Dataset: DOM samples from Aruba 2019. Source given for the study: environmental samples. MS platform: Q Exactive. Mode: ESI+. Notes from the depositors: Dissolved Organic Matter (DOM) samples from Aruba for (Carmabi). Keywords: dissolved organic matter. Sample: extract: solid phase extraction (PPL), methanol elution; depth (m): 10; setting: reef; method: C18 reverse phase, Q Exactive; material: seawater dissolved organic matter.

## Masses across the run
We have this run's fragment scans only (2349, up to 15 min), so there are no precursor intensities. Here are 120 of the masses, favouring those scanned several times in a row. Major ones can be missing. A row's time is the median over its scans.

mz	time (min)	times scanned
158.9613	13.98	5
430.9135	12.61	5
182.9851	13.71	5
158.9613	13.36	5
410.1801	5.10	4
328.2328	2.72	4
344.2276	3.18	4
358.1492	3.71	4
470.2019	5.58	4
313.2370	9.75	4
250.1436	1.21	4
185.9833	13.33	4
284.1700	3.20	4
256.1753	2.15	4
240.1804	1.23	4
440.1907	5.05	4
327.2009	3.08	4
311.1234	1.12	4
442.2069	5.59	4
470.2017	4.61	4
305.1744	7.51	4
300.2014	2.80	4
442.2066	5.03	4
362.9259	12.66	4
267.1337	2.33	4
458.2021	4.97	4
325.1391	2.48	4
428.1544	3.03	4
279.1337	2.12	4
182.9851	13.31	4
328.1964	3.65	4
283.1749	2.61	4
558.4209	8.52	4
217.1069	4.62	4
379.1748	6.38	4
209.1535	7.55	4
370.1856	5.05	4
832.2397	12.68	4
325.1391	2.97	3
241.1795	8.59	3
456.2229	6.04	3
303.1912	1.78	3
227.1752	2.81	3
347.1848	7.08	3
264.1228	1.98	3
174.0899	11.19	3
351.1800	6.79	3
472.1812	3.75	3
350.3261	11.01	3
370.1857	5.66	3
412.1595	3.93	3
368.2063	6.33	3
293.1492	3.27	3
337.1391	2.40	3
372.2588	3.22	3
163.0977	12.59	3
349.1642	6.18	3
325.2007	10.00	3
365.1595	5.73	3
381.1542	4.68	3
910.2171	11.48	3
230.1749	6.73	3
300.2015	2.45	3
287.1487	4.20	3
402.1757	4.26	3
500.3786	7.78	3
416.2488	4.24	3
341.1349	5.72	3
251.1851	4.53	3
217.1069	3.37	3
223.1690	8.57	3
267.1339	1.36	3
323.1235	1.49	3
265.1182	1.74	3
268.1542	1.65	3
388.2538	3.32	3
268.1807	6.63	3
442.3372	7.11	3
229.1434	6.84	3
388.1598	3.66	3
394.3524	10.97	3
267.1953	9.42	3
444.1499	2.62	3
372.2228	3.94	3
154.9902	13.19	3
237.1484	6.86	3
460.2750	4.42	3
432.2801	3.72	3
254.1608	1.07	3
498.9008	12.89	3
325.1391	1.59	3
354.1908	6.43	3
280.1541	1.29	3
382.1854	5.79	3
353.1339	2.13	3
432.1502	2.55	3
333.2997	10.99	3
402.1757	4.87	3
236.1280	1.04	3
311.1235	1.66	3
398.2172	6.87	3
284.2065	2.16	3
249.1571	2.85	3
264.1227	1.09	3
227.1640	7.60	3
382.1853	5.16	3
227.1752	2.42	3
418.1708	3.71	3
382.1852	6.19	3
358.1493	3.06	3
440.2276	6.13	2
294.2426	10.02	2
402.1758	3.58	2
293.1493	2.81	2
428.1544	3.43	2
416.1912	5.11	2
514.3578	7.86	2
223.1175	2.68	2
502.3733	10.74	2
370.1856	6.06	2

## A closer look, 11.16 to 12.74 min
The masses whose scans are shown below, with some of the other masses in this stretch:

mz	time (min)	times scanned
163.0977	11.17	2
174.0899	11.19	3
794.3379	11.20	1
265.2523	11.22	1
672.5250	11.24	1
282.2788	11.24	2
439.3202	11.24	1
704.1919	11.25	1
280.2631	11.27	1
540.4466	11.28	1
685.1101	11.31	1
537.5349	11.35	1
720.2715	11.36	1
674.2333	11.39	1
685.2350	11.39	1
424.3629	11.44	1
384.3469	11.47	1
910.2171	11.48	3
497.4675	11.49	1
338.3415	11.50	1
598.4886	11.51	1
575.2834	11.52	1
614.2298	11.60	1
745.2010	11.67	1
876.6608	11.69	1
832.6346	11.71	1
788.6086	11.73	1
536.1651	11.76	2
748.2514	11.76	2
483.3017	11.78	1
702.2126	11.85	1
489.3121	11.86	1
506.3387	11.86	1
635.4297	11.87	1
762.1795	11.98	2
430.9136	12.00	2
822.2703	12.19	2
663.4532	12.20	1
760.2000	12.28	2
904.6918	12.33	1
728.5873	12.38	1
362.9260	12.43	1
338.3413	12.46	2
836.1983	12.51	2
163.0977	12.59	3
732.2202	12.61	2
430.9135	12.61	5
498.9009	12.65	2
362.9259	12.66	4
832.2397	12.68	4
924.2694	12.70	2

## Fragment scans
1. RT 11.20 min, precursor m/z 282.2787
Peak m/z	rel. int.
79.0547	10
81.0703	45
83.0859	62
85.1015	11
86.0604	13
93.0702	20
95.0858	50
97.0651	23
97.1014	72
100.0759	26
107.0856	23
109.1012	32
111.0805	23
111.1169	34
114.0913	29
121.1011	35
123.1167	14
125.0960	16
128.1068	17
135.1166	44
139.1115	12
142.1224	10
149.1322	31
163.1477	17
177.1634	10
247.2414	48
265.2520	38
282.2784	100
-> Losses from the precursor: NH3 to 265.2520, H2O + NH3 to 247.2414. Assigned product ions: 247.2414 C18H31+, 135.1166 C10H15+, 97.1014 C7H13+, 95.0858 C7H11+, 83.0859 C6H11+, 81.0703 C6H9+. Tentatively the lipid FA 18:1 amide (C18H35NO, [M+H]+).

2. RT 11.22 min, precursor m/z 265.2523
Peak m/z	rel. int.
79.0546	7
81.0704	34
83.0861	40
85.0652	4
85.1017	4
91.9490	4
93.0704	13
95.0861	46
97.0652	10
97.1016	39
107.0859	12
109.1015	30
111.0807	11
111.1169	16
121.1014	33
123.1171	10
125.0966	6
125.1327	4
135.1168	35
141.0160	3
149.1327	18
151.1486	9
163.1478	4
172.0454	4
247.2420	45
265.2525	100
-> Elutes with scan 1, and the two masses fit one molecule, C18H35NO, as [M+H]+ there and [M+H-NH3]+ here. The ion is then C18H33O+.

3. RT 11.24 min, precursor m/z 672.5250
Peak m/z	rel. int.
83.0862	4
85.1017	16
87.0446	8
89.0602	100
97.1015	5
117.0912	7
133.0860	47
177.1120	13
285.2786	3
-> Likely formula C34H70O11 ([M+NH4]+, ion C34H74NO11+). Likely class: Organooxygen compounds.
Ranked candidates for C34H70O11 [M+NH4]+:
  50% CCCCCCCCCCCCCCOCCOCCOCCOCCOCCOCCOCCOCCOCCOCCO
  50% not listed

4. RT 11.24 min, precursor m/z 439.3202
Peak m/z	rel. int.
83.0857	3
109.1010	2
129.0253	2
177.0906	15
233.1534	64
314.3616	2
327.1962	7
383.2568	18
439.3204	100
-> Likely formula C29H42O3 ([M+H]+, ion C29H43O3+).

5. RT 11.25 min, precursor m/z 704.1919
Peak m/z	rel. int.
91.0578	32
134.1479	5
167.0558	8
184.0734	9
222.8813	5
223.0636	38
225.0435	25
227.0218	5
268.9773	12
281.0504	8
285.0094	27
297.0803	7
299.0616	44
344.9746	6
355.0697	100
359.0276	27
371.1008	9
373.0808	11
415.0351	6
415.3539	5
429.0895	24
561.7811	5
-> Reads as siloxane background ion.

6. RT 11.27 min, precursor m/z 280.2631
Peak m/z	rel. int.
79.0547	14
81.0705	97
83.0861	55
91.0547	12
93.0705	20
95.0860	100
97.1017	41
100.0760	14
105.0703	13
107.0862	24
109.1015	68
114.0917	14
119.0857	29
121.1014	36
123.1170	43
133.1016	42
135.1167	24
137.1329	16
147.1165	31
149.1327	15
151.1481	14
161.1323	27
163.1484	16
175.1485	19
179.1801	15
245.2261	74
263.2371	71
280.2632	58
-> Losses from the precursor: NH3 to 263.2371, H2O + NH3 to 245.2261. Likely the lipid FA 18:2 amide (C18H33NO, [M+H]+).

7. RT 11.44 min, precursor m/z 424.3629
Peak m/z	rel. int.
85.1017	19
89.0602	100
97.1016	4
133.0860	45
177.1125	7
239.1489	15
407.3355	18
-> Assigned product ions: 239.1489 C10H23O6+, 85.1017 C6H13+. Laureth-5, CCCCCCCCCCCCOCCOCCOCCOCCOCCO or a close isomer (C22H46O6, [M+NH4]+). Likely class: Organooxygen compounds.
Ranked candidates for C22H46O6 [M+NH4]+:
  41% Laureth-5, CCCCCCCCCCCCOCCOCCOCCOCCOCCO
  59% not listed

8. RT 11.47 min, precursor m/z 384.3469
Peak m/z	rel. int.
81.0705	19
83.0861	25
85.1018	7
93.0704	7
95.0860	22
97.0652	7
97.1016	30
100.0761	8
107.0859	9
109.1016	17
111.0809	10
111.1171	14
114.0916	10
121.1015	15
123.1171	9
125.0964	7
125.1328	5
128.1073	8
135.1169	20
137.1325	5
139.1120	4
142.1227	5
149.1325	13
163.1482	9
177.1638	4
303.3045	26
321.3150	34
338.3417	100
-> Likely formula C23H45NO3 ([M+H]+, ion C23H46NO3+).
Ranked candidates for C23H45NO3 [M+H]+:
  14% 23-amino-23-oxotricosanoic acid, NC(=O)CCCCCCCCCCCCCCCCCCCCCC(=O)O
  86% not listed

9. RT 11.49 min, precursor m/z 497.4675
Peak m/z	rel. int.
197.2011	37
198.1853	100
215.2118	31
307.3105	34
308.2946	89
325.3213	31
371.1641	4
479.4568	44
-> Fragments: 308.2946 C20H38NO+, 198.1853 C12H24NO+. Likely formula C30H60N2O3 ([M+H]+, ion C30H61N2O3+). Likely class: Fatty Acyls.
Ranked candidates for C30H60N2O3 [M+H]+:
  48% N-[2-(decanoylamino)ethyl]-12-hydroxyoctadecanamide, CCCCCCCCCC(=O)NCCNC(=O)CCCCCCCCCCC(O)CCCCCC
  52% not listed

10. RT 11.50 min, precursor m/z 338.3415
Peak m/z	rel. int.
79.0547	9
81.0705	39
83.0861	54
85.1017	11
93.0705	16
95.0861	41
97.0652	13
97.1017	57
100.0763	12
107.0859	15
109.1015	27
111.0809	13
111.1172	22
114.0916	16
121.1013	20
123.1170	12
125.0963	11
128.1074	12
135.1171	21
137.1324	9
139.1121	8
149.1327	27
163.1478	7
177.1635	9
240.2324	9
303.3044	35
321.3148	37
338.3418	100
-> Assigned product ions: 97.1017 C7H13+, 83.0861 C6H11+. Ion formula C22H44NO+; adduct and structure open. Likely class: Fatty Acyls.

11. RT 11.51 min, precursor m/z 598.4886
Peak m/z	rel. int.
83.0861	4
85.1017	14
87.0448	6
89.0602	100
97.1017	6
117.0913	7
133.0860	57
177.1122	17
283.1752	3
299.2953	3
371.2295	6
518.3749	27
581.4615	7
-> Fragment formulas: 581.4615 C31H65O9+, 117.0913 C6H13O2+, 85.1017 C6H13+. [M+NH4]+ of C31H64O9; a weak lead is CCCCCCCCCCCCCCCOCCOCCOCCOCCOCCOCCOCCOCCO or something close to it. Likely class: Organooxygen compounds.

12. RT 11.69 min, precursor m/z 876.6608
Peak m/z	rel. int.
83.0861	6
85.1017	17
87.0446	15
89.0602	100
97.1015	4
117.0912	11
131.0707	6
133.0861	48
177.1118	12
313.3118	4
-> Likely formula C44H90O15 ([M+NH4]+, ion C44H94NO15+). Likely class: Organooxygen compounds.
Ranked candidates for C44H90O15 [M+NH4]+:
  43% CCCCCCCCCCCCCCCCOCCOCCOCCOCCOCCOCCOCCOCCOCCOCCOCCOCCOCCOCCO
  57% not listed

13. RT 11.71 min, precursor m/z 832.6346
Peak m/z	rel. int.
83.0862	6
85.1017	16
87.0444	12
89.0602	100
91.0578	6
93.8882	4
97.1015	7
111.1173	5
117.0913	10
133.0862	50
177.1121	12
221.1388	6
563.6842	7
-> Assigned product ions: 133.0862 C6H13O3+, 89.0602 C4H9O2+. Likely formula C42H86O14 ([M+NH4]+, ion C42H90NO14+). Likely class: Organooxygen compounds.

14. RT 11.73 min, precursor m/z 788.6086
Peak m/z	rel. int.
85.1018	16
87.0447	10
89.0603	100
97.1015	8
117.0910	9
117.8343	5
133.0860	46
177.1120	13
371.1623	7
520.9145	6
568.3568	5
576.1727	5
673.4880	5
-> Assigned ions: 177.1120 C8H17O4+, 133.0860 C6H13O3+, 89.0603 C4H9O2+, 85.1018 C6H13+. [M+NH4]+ of C40H82O13; a weak lead is CCCCCCCCCCCCCCCCOCCOCCOCCOCCOCCOCCOCCOCCOCCOCCOCCOCCO or something close to it. Likely class: Organooxygen compounds.
Ranked candidates for C40H82O13 [M+NH4]+:
  38% CCCCCCCCCCCCCCCCOCCOCCOCCOCCOCCOCCOCCOCCOCCOCCOCCOCCO
  5% CCCCCCCCC(CCCCCC)COCCOCCOCCOCCOCCOCCOCCOCCOCCOCCOCCOCCO
  4% CCCCCCCCCCCCC(CC)COCCOCCOCCOCCOCCOCCOCCOCCOCCOCCOCCOCCO
  53% not listed

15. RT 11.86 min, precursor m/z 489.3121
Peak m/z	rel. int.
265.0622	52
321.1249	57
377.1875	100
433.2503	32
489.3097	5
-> Likely formula C29H45O4P ([M+H]+, ion C29H46O4P+). Likely class: Organic phosphoric acids and derivatives.

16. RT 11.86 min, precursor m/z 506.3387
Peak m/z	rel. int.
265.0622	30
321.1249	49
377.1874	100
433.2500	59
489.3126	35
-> Elutes with scan 15, and together they fit one molecule, C29H45O4P, as [M+H]+ there and [M+NH4]+ here. Losses from the precursor: NH3 to 489.3126. Assigned product ions: 489.3126 C29H46O4P+, 433.2500 C25H38O4P+, 377.1874 C21H30O4P+, 321.1249 C17H22O4P+, 265.0622 C13H14O4P+. Tentatively bis(2,4-ditert-butylphenyl) methyl phosphate, COP(=O)(Oc1ccc(C(C)(C)C)cc1C(C)(C)C)Oc1ccc(C(C)(C)C)cc1C(C)(C)C (C29H45O4P, [M+NH4]+).
Ranked candidates for C29H45O4P [M+NH4]+:
  64% bis(2,4-ditert-butylphenyl) methyl phosphate, COP(=O)(Oc1ccc(C(C)(C)C)cc1C(C)(C)C)Oc1ccc(C(C)(C)C)cc1C(C)(C)C
  36% not listed

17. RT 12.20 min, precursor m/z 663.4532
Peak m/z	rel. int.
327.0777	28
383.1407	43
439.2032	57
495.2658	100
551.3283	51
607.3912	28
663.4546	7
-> Level 2: Tris(2,4-di-tert-butylphenyl)phosphate | C42H63O4P | [M+H]+ | CC(C)(C)c1ccc(OP(=O)(Oc2ccc(C(C)(C)C)cc2C(C)(C)C)Oc2ccc(C(C)(C)C)cc2C(C)(C)C)c(C(C)(C)C)c1. Belongs to Organic phosphoric acids and derivatives.

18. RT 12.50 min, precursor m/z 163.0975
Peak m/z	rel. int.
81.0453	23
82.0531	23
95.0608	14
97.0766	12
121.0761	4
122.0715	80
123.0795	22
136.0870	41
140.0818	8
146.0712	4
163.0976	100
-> Fragments: 136.0870 C7H10N3+, 122.0715 C6H8N3+. Ion formula C8H11N4+; adduct and structure open.

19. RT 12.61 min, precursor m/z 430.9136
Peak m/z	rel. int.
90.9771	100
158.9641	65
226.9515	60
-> Reads as salt cluster ion.

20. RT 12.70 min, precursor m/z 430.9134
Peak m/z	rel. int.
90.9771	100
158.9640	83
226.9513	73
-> Reads as salt cluster ion.

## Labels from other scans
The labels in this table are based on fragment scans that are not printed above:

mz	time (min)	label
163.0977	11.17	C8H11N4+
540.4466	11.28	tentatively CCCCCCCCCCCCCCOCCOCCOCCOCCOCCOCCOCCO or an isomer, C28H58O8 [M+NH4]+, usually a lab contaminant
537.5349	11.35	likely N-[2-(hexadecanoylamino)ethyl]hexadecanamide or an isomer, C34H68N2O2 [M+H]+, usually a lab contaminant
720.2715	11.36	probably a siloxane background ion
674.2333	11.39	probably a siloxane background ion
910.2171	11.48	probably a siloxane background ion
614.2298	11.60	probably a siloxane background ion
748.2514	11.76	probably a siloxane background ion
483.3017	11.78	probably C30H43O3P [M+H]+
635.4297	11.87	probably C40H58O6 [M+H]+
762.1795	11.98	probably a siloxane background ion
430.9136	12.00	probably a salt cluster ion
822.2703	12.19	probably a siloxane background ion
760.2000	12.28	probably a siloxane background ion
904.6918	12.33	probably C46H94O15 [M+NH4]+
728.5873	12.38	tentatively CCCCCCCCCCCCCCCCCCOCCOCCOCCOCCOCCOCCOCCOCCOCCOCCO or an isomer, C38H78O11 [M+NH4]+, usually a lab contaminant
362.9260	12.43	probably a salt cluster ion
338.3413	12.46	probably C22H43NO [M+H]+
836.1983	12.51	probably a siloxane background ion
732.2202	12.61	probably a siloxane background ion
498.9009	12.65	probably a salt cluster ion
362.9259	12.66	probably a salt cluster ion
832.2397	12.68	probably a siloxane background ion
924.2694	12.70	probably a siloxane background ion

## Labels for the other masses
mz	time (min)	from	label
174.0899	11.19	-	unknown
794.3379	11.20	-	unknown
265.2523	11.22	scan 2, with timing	probably [M+H-NH3]+ of the molecule that gives 282.2788 (tentatively FA 18:1 amide), usually a lab contaminant
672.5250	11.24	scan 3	probably C34H70O11 [M+NH4]+, in a PEG-type series, so probably a contaminant
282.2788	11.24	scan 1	tentatively FA 18:1 amide, C18H35NO [M+H]+, usually a lab contaminant
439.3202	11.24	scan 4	probably C29H42O3 [M+H]+
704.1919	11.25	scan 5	probably a siloxane background ion
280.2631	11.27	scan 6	likely FA 18:2 amide, C18H33NO [M+H]+
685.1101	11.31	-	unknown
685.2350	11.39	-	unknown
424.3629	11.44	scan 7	Laureth-5 or an isomer, C22H46O6 [M+NH4]+, usually a lab contaminant
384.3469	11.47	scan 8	probably C23H45NO3 [M+H]+
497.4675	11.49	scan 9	probably C30H60N2O3 [M+H]+
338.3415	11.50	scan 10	C22H44NO+
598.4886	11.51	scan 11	tentatively CCCCCCCCCCCCCCCOCCOCCOCCOCCOCCOCCOCCOCCO or an isomer, C31H64O9 [M+NH4]+, usually a lab contaminant
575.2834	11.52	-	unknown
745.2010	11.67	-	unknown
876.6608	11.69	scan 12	probably C44H90O15 [M+NH4]+
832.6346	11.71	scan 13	probably C42H86O14 [M+NH4]+
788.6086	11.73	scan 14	tentatively CCCCCCCCCCCCCCCCOCCOCCOCCOCCOCCOCCOCCOCCOCCOCCOCCOCCO or an isomer, C40H82O13 [M+NH4]+, usually a lab contaminant
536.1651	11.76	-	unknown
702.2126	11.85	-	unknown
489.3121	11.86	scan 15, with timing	probably [M+H]+ of the molecule that gives 506.3387 (tentatively bis(2,4-ditert-butylphenyl) methyl phosphate), usually a lab contaminant
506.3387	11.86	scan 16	tentatively bis(2,4-ditert-butylphenyl) methyl phosphate, C29H45O4P [M+NH4]+, usually a lab contaminant
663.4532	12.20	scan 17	putatively Tris(2,4-di-tert-butylphenyl)phosphate, C42H63O4P [M+H]+, usually a lab contaminant
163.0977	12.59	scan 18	C8H11N4+
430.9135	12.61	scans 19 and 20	probably a salt cluster ion

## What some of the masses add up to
- At 11.24 min, 2 masses probably come from one molecule, tentatively FA 18:1 amide (C18H35NO), usually a lab contaminant: 282.2788 [M+H]+ and 265.2523 [M+H-NH3]+.
- At 11.86 min, 2 masses probably come from one molecule, tentatively bis(2,4-ditert-butylphenyl) methyl phosphate (C29H45O4P), usually a lab contaminant: 506.3387 [M+NH4]+ and 489.3121 [M+H]+.